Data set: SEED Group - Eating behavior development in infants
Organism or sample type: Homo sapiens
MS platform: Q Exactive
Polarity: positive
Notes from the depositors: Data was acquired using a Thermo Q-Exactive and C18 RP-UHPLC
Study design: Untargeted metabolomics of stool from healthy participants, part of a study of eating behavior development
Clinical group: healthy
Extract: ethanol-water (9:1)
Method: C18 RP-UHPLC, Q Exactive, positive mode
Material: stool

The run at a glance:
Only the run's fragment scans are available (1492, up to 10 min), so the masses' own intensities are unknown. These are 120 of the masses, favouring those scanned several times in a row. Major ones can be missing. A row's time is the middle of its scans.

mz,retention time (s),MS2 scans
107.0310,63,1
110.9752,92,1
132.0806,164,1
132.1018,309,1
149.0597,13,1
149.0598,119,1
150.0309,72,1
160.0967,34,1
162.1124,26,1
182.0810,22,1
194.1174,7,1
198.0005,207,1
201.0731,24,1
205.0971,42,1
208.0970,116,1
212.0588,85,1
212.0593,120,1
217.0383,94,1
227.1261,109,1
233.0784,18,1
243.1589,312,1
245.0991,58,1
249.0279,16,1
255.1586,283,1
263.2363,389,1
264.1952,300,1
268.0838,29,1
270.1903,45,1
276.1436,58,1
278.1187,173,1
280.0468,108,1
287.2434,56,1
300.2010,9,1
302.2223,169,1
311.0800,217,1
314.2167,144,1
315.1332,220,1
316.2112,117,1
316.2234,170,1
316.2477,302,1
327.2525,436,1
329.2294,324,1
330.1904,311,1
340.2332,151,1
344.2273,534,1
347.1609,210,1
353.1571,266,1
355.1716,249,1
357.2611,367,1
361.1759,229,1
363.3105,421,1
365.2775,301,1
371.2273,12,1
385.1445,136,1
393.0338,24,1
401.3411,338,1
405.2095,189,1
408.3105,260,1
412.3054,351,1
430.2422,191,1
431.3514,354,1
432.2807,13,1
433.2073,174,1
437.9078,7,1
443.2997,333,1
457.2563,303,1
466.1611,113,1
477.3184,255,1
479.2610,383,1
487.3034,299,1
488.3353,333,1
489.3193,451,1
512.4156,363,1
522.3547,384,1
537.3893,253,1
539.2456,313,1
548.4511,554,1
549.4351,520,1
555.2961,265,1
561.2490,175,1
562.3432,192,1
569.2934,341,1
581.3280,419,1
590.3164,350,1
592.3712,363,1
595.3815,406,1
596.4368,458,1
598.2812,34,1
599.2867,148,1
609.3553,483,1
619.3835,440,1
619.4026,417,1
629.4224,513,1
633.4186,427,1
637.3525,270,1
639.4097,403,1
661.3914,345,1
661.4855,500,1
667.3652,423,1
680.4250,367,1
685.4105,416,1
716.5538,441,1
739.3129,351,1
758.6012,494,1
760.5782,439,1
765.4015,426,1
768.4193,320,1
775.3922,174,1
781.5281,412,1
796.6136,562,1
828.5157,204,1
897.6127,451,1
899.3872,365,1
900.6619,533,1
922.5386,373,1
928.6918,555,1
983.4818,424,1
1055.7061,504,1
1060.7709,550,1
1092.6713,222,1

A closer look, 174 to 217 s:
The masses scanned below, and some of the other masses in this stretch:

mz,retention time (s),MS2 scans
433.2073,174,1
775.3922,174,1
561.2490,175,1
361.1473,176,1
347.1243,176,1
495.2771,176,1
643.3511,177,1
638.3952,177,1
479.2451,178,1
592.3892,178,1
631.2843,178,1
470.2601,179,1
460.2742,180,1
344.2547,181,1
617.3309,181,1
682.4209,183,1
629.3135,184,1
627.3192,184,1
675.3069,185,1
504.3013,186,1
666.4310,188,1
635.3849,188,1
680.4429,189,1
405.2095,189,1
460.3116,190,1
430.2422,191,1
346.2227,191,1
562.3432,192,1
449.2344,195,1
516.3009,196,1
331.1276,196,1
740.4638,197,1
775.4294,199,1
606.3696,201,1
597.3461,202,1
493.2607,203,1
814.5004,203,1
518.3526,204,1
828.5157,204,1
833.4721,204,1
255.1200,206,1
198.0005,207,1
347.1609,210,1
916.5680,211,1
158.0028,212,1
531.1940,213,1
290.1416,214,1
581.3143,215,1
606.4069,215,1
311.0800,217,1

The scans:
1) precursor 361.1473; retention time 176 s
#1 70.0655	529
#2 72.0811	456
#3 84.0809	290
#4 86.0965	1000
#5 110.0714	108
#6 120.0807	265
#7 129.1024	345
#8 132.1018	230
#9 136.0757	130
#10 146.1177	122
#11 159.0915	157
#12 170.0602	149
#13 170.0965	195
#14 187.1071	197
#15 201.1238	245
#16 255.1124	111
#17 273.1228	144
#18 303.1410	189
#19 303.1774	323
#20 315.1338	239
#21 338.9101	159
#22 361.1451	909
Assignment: Fragments with one fitting formula: 170.0965 C12H12N+, 159.0915 C10H11N2+, 146.1177 C7H16NO2+, 136.0757 C8H10NO+, 132.1018 C6H14NO2+, 129.1024 C6H13N2O+, 120.0807 C8H10N+, 110.0714 C5H8N3+, 86.0965 C5H12N+, 84.0809 C5H10N+, 72.0811 C4H10N+, 70.0655 C4H8N+. Often a marker: 159.0915 (tryptophan immonium), 120.0807 (phenylalanine immonium), 86.0965 (leucine or isoleucine immonium); isomers are possible.

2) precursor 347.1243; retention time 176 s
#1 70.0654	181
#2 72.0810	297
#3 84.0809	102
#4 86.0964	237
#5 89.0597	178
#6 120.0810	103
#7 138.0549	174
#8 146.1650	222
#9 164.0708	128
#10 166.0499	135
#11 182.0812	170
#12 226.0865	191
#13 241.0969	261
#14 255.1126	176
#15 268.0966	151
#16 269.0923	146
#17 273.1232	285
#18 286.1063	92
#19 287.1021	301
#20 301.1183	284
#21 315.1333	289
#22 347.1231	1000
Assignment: Ion formula probably C17H19N2O6+.
Peak assignments:
  m/z 70.0654 C4H8N+
  m/z 72.0810 C4H10N+
  m/z 84.0809 C5H10N+
  m/z 86.0964 C5H12N+
  m/z 89.0597 C4H9O2+
  m/z 120.0810 C8H10N+
  m/z 138.0549 C7H8NO2+
  m/z 164.0708 C9H10NO2+
  m/z 166.0499 C8H8NO3+
  m/z 182.0812 C9H12NO3+
  m/z 226.0865 C14H12NO2+
  m/z 241.0969 C14H13N2O2+
  m/z 255.1126 C15H15N2O2+ (loss of C2H4O4)
  m/z 268.0966 C16H14NO3+ (loss of CH5NO3)
  m/z 269.0923 C15H13N2O3+ (loss of C2H6O3)
  m/z 273.1232 C15H17N2O3+ (loss of C2H2O3)
  m/z 286.1063 C16H16NO4+ (loss of CH3NO2)
  m/z 287.1021 C15H15N2O4+ (loss of C2H4O2)
  m/z 301.1183 C16H17N2O4+ (loss of CH2O2)
  m/z 347.1231 C17H19N2O6+ precursor

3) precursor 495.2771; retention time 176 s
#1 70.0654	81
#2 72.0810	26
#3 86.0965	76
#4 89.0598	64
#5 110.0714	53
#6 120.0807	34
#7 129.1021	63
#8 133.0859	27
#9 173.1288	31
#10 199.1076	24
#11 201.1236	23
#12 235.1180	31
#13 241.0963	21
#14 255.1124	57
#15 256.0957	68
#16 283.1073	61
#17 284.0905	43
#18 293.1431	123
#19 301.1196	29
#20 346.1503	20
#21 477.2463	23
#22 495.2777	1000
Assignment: Ion formula probably C22H40N4NaO7+. Another ion of the same compound would help confirm this.
Peak assignments:
  m/z 70.0654 C4H8N+
  m/z 72.0810 C4H10N+
  m/z 86.0965 C5H12N+
  m/z 89.0598 C4H9O2+
  m/z 110.0714 C5H8N3+
  m/z 120.0807 C8H10N+
  m/z 129.1021 C6H13N2O+
  m/z 173.1288 C8H17N2O2+
  m/z 199.1076 C9H15N2O3+
  m/z 201.1236 C9H17N2O3+
  m/z 241.0963 C14H13N2O2+
  m/z 255.1124 C15H15N2O2+
  m/z 293.1431 C8H22N4NaO6+
  m/z 495.2777 C22H40N4NaO7+ precursor

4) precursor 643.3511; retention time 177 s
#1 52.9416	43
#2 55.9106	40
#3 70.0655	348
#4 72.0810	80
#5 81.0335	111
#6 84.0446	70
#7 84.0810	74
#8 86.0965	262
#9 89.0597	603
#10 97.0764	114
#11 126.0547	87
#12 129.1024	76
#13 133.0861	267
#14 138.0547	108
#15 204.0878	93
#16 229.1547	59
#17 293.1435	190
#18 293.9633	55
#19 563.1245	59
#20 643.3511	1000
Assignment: Fragments with one fitting formula: 129.1024 C6H13N2O+, 97.0764 C5H9N2+, 89.0597 C4H9O2+, 86.0965 C5H12N+, 84.0810 C5H10N+, 84.0446 C4H6NO+, 81.0335 C5H5O+, 72.0810 C4H10N+, 70.0655 C4H8N+. Often a marker: 89.0597 (polyethylene glycol unit), 86.0965 (leucine or isoleucine immonium), 70.0655 (proline immonium); isomers are possible.

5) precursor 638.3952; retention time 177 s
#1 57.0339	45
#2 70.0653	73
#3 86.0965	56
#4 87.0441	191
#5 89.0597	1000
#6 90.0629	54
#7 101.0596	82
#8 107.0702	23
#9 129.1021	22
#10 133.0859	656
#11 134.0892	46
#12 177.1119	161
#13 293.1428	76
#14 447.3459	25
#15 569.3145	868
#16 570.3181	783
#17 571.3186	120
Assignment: Likely formula C27H56O15 ([M+NH4]+, ion C27H60NO15+).
Candidates for C27H56O15 [M+NH4]+, with the chance of each:
  OCCOCCOCCOCCOCCOCCOCC(O)COCCOCCOCCOCCOCCOCCO (in silico), p=12%
  COC(O)COCCOCCOCCOCCOCCOCCOCCOCCOCCOCCOCCOCCO, p=5%
  OCCOCCOCCOCCOCCOCCOCCOCCOCCOCCOCCOCCOCC(O)CO (in silico), p=3%
  other, p=80%
Peak assignments:
  m/z 57.0339 C3H5O+
  m/z 87.0441 C4H7O2+
  m/z 89.0597 C4H9O2+
  m/z 101.0596 C5H9O2+
  m/z 177.1119 C8H17O4+

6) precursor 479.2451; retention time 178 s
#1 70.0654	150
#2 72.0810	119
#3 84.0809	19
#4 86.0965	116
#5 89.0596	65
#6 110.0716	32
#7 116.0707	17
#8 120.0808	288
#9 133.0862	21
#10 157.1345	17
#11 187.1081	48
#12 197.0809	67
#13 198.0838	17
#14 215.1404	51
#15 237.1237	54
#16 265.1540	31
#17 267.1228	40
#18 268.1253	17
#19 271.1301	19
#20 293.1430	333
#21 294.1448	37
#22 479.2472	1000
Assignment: Fragments with one fitting formula: 120.0808 C8H10N+, 89.0596 C4H9O2+, 86.0965 C5H12N+, 84.0809 C5H10N+, 72.0810 C4H10N+, 70.0654 C4H8N+. Often a marker: 120.0808 (phenylalanine immonium), 89.0596 (polyethylene glycol unit), 86.0965 (leucine or isoleucine immonium); isomers are possible.

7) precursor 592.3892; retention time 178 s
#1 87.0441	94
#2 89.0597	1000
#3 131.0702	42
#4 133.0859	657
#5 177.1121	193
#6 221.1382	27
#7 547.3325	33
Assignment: Likely formula C26H54O13 ([M+NH4]+, ion C26H58NO13+).
Candidates for C26H54O13 [M+NH4]+, with the chance of each:
  CCOCCOCCOCCOCCOCCOCCOCCOCCOCCOCCOCCOCCO, p=43%
  OCCOCCOCCOCCOCCOCCCCOCCOCCOCCOCCOCCOCCO, p=5%
  other, p=52%
Peak assignments:
  m/z 87.0441 C4H7O2+
  m/z 89.0597 C4H9O2+
  m/z 131.0702 C6H11O3+
  m/z 177.1121 C8H17O4+

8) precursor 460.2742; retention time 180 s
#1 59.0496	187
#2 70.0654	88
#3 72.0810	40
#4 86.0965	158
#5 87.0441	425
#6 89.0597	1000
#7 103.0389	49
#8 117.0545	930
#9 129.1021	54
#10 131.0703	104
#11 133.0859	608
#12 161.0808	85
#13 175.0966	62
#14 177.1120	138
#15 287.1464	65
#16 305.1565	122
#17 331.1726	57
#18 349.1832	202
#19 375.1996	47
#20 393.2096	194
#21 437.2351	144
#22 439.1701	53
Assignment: [M+NH4]+ of C19H38O11; a weak lead is COC(=O)COCCOCCOCCOCCOCCOCCOCCOCCO or something close to it.
Candidates for C19H38O11 [M+NH4]+, with the chance of each:
  COC(=O)COCCOCCOCCOCCOCCOCCOCCOCCO, p=38%
  O=C(O)CCOCCOCCOCCOCCOCCOCCOCCOCCO, p=17%
  other, p=45%
Peak assignments:
  m/z 59.0496 C3H7O+
  m/z 87.0441 C4H7O2+
  m/z 89.0597 C4H9O2+
  m/z 103.0389 C4H7O3+
  m/z 117.0545 C5H9O3+
  m/z 131.0703 C6H11O3+
  m/z 161.0808 C7H13O4+
  m/z 175.0966 C8H15O4+
  m/z 177.1120 C8H17O4+
  m/z 375.1996 C18H31O8+

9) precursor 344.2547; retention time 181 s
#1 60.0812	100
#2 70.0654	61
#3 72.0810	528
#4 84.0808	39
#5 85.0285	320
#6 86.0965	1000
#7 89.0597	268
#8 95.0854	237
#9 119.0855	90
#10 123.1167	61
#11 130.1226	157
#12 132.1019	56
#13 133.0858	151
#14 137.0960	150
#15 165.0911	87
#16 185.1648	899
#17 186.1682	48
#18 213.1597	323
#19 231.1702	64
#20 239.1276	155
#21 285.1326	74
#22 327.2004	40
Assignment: Likely formula C17H33N3O4 ([M+H]+, ion C17H34N3O4+).
Candidates for C17H33N3O4 [M+H]+, with the chance of each:
  Val-Ile-Ile, CCC(C)C(NC(=O)C(NC(=O)C(N)C(C)C)C(C)CC)C(=O)O, p=6%
  Val-Ile-Leu, CCC(C)C(NC(=O)C(N)C(C)C)C(=O)NC(CC(C)C)C(=O)O, p=4%
  Val-Leu-Ile, CCC(C)C(NC(=O)C(CC(C)C)NC(=O)C(N)C(C)C)C(=O)O, p=3%
  other, p=87%
Peak assignments:
  m/z 60.0812 C3H10N+
  m/z 70.0654 C4H8N+
  m/z 72.0810 C4H10N+
  m/z 85.0285 C4H5O2+
  m/z 86.0965 C5H12N+
  m/z 95.0854 C7H11+
  m/z 119.0855 C9H11+
  m/z 123.1167 C9H15+
  m/z 130.1226 C7H16NO+
  m/z 132.1019 C6H14NO2+
  m/z 137.0960 C9H13O+
  m/z 165.0911 C10H13O2+
  m/z 185.1648 C10H21N2O+
  m/z 213.1597 C11H21N2O2+
  m/z 231.1702 C11H23N2O3+

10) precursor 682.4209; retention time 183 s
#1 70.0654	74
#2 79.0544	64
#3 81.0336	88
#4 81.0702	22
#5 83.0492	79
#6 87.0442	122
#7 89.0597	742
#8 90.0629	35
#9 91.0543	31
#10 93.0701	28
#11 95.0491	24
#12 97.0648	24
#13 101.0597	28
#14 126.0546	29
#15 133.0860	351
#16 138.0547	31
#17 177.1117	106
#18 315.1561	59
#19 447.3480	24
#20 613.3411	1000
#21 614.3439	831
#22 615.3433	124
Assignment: Ion formula probably C29H64NO16+. A better scan would help confirm this. Some main peaks are unassigned, so the spectrum may be mixed.

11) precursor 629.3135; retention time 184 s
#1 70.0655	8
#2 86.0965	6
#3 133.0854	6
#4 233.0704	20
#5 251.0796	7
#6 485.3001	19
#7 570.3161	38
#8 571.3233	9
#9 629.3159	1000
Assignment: Fragments with one fitting formula: 86.0965 C5H12N+, 70.0655 C4H8N+. Often a marker: 70.0655 (proline immonium); isomers are possible.

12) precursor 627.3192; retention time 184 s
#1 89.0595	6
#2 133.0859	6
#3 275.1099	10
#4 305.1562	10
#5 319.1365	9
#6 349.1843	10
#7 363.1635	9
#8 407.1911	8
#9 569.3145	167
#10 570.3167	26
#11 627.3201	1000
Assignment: Ion formula probably C26H52NaO15+. A better scan would help confirm this.
Peak assignments:
  m/z 275.1099 C10H20NaO7+
  m/z 305.1562 C12H26NaO7+
  m/z 319.1365 C12H24NaO8+
  m/z 363.1635 C14H28NaO9+
  m/z 627.3201 C26H52NaO15+ precursor

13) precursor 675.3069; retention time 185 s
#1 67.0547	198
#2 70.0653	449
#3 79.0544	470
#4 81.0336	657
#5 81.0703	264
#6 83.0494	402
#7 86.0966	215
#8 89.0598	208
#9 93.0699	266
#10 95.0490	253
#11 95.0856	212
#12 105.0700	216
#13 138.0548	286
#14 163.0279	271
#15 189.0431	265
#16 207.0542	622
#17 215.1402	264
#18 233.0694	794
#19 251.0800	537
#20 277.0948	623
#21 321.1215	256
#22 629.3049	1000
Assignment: Fragments with one fitting formula: 138.0548 C7H8NO2+, 105.0700 C8H9+, 95.0856 C7H11+, 95.0490 C6H7O+, 93.0699 C7H9+, 89.0598 C4H9O2+, 86.0966 C5H12N+, 83.0494 C5H7O+, 81.0703 C6H9+, 81.0336 C5H5O+, 79.0544 C6H7+, 70.0653 C4H8N+, 67.0547 C5H7+. Often a marker: 89.0598 (polyethylene glycol unit), 86.0966 (leucine or isoleucine immonium), 70.0653 (proline immonium); isomers are possible.

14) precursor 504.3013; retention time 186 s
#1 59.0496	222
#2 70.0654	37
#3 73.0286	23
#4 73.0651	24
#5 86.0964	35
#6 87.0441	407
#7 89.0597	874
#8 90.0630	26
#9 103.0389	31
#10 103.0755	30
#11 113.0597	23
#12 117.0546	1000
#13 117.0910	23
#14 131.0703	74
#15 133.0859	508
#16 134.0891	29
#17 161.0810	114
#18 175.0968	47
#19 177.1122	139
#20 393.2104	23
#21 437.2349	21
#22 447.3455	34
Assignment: [M+NH4]+ of C21H42O12, probably COC(=O)COCCOCCOCCOCCOCCOCCOCCOCCOCCO.
Candidates for C21H42O12 [M+NH4]+, with the chance of each:
  COC(=O)COCCOCCOCCOCCOCCOCCOCCOCCOCCO, p=77%
  other, p=23%
Peak assignments:
  m/z 59.0496 C3H7O+
  m/z 87.0441 C4H7O2+
  m/z 89.0597 C4H9O2+ (*CCOCCO)
  m/z 117.0546 C5H9O3+
  m/z 131.0703 C6H11O3+
  m/z 161.0810 C7H13O4+
  m/z 175.0968 C8H15O4+
  m/z 177.1122 C8H17O4+ (*CCOCCOCCOCCO)

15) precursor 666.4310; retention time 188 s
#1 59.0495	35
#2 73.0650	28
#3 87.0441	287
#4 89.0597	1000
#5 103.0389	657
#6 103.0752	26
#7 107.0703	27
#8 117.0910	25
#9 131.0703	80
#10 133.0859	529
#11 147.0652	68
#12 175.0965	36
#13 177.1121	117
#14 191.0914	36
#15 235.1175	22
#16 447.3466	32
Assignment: Candidate ion formulas, none certain: C35H60N3O9+, score 0.44; C33H65NO10P+, score 0.14. Fragments with one fitting formula: 131.0703 C6H11O3+, 103.0389 C4H7O3+, 89.0597 C4H9O2+, 87.0441 C4H7O2+. Often a marker: 89.0597 (polyethylene glycol unit); isomers are possible.

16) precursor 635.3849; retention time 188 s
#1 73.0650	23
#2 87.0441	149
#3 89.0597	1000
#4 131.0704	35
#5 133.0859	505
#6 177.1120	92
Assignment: [M+H]+ of C28H58O15, probably HO-PEG14-OH, OCCOCCOCCOCCOCCOCCOCCOCCOCCOCCOCCOCCOCCOCCO.
Candidates for C28H58O15 [M+H]+, with the chance of each:
  HO-PEG14-OH, OCCOCCOCCOCCOCCOCCOCCOCCOCCOCCOCCOCCOCCOCCO, p=83%
  other, p=17%
Peak assignments:
  m/z 87.0441 C4H7O2+
  m/z 89.0597 C4H9O2+ (*CCOCCO)
  m/z 177.1120 C8H17O4+ (*CCOCCOCCOCCO)

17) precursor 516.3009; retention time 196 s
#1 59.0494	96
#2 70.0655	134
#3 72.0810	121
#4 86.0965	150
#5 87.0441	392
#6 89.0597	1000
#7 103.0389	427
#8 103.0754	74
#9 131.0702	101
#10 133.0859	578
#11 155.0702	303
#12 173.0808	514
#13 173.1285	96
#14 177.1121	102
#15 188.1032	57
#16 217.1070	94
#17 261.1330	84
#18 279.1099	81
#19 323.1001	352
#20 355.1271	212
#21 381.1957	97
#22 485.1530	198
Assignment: Likely formula C22H42O12 ([M+NH4]+, ion C22H46NO12+).
Candidates for C22H42O12 [M+NH4]+, with the chance of each:
  O=C(O)CCCCC(=O)OCCOCCOCCOCCOCCOCCOCCOCCO, p=49%
  other, p=51%
Peak assignments:
  m/z 59.0494 C3H7O+
  m/z 87.0441 C4H7O2+
  m/z 89.0597 C4H9O2+
  m/z 103.0389 C4H7O3+
  m/z 103.0754 C5H11O2+
  m/z 131.0702 C6H11O3+
  m/z 155.0702 C8H11O3+
  m/z 173.0808 C8H13O4+
  m/z 177.1121 C8H17O4+
  m/z 217.1070 C10H17O5+
  m/z 261.1330 C12H21O6+

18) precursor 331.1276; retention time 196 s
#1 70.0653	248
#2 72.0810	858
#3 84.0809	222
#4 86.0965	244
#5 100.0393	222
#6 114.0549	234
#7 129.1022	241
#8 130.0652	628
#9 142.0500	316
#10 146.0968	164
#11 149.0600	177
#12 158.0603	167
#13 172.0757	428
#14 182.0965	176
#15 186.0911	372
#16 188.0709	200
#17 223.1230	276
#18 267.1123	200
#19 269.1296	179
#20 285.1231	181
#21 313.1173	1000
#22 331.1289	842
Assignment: Ion formula probably C17H19N2O5+. This spectrum alone may not be enough to confirm it.
Peak assignments:
  m/z 70.0653 C4H8N+
  m/z 72.0810 C4H10N+
  m/z 84.0809 C5H10N+
  m/z 86.0965 C5H12N+
  m/z 100.0393 C4H6NO2+
  m/z 114.0549 C5H8NO2+
  m/z 129.1022 C6H13N2O+
  m/z 130.0652 C9H8N+
  m/z 142.0500 C6H8NO3+
  m/z 146.0968 C10H12N+
  m/z 149.0600 C9H9O2+
  m/z 158.0603 C10H8NO+
  m/z 172.0757 C11H10NO+
  m/z 182.0965 C13H12N+
  m/z 186.0911 C12H12NO+
  m/z 188.0709 C11H10NO2+
  m/z 223.1230 C15H15N2+
  m/z 267.1123 C16H15N2O2+ (loss of CH2O2 + H2O)
  m/z 269.1296 C16H17N2O2+ (loss of CH2O3)
  m/z 285.1231 C16H17N2O3+ (loss of CH2O2)
  m/z 313.1173 C17H17N2O4+ (loss of H2O)
  m/z 331.1289 C17H19N2O5+ precursor

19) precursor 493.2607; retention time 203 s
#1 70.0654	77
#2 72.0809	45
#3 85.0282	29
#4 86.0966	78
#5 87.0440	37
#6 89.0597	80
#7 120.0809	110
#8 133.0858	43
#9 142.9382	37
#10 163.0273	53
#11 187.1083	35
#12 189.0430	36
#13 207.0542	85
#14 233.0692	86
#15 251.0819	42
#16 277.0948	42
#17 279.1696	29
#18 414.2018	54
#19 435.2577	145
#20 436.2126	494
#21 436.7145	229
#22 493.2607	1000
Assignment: Fragments with one fitting formula: 120.0809 C8H10N+, 89.0597 C4H9O2+, 87.0440 C4H7O2+, 86.0966 C5H12N+, 85.0282 C4H5O2+, 72.0809 C4H10N+, 70.0654 C4H8N+. Often a marker: 120.0809 (phenylalanine immonium), 89.0597 (polyethylene glycol unit), 86.0966 (leucine or isoleucine immonium); isomers are possible.

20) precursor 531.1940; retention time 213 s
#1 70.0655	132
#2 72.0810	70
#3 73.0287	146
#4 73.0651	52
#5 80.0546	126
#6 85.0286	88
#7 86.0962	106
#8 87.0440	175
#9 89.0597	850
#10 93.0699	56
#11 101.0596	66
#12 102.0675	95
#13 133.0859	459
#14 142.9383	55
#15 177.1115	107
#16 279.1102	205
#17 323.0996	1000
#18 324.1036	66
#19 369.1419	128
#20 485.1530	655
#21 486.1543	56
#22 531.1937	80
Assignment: Precursor loses C2H6O to 485.1530, C6H10O5 to 369.1419. Fragments with one fitting formula: 101.0596 C5H9O2+, 93.0699 C7H9+, 89.0597 C4H9O2+, 87.0440 C4H7O2+, 86.0962 C5H12N+, 85.0286 C4H5O2+, 73.0651 C4H9O+, 73.0287 C3H5O2+, 72.0810 C4H10N+, 70.0655 C4H8N+. Often a marker: 89.0597 (polyethylene glycol unit); isomers are possible.

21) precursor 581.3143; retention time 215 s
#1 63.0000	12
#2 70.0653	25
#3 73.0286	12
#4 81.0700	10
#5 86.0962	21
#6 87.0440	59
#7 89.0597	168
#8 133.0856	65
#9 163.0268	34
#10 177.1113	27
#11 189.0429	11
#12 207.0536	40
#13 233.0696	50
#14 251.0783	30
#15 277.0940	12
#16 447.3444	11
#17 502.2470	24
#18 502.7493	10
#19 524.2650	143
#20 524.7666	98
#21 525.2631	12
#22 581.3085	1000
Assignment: Fragments with one fitting formula: 89.0597 C4H9O2+, 87.0440 C4H7O2+, 86.0962 C5H12N+, 81.0700 C6H9+, 73.0286 C3H5O2+, 70.0653 C4H8N+. Often a marker: 89.0597 (polyethylene glycol unit); isomers are possible.

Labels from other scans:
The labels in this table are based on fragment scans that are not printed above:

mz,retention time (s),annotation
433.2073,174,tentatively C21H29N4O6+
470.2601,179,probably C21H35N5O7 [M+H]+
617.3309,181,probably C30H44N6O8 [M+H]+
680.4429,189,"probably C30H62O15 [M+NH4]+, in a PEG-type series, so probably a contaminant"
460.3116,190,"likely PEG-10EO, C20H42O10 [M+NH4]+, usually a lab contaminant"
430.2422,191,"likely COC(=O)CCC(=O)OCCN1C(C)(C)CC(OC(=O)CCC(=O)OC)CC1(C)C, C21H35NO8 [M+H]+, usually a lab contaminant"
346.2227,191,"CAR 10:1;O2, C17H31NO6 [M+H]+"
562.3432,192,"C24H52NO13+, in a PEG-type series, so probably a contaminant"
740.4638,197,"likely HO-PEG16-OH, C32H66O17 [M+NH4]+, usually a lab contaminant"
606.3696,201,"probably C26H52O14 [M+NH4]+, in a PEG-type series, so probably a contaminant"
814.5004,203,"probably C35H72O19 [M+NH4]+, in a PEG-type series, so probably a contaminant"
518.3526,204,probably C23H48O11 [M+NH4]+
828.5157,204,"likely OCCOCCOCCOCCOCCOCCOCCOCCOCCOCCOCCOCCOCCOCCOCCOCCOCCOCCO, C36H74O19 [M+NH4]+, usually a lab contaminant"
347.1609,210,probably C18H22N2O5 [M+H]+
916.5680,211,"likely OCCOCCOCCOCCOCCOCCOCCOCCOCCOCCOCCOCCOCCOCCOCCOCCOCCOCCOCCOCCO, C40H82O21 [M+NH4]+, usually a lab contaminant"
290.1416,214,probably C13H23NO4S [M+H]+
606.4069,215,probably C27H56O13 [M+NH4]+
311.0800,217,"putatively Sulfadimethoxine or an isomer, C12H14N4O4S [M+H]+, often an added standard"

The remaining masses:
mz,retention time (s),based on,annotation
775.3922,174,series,"likely a PEG-type polymer or detergent, one of a series 44.026 Da apart in neutral mass"
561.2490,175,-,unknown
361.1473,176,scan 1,unknown
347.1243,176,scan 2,tentatively C17H19N2O6+
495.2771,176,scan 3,tentatively C22H40N4NaO7+
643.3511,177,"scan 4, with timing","probably [M+Na]+ of the molecule that gives 638.3952 (C27H56O15), in a PEG-type series, so probably a contaminant"
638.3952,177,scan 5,"probably C27H56O15 [M+NH4]+, in a PEG-type series, so probably a contaminant"
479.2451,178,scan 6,unknown
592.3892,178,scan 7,"probably C26H54O13 [M+NH4]+, in a PEG-type series, so probably a contaminant"
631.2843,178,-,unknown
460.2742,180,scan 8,"tentatively COC(=O)COCCOCCOCCOCCOCCOCCOCCOCCO or an isomer, C19H38O11 [M+NH4]+, usually a lab contaminant"
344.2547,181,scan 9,probably C17H33N3O4 [M+H]+
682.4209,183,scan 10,"tentatively C29H64NO16+ (the spectrum may be mixed), in a PEG-type series, so probably a contaminant"
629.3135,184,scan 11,unknown
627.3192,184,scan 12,tentatively C26H52NaO15+
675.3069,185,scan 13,unknown
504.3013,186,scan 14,"likely COC(=O)COCCOCCOCCOCCOCCOCCOCCOCCOCCO, C21H42O12 [M+NH4]+, usually a lab contaminant"
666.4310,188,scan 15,unknown
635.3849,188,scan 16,"likely HO-PEG14-OH, C28H58O15 [M+H]+, usually a lab contaminant"
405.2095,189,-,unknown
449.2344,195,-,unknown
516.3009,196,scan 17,probably C22H42O12 [M+NH4]+
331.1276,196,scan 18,tentatively C17H19N2O5+
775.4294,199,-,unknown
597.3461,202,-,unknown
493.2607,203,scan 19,unknown
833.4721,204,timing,"probably [M+Na]+ of the molecule that gives 828.5157 (C36H74O19), usually a lab contaminant"
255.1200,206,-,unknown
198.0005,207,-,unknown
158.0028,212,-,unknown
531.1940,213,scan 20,unknown
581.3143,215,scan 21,unknown

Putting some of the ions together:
- At 177 s, 2 masses probably come from one molecule, C27H56O15, in a PEG-type series, so probably a contaminant: 638.3952 [M+NH4]+ and 643.3511 [M+Na]+.
- At 204 s, 2 masses probably come from one molecule, likely OCCOCCOCCOCCOCCOCCOCCOCCOCCOCCOCCOCCOCCOCCOCCOCCOCCOCCO (C36H74O19), usually a lab contaminant: 828.5157 [M+NH4]+ and 833.4721 [M+Na]+.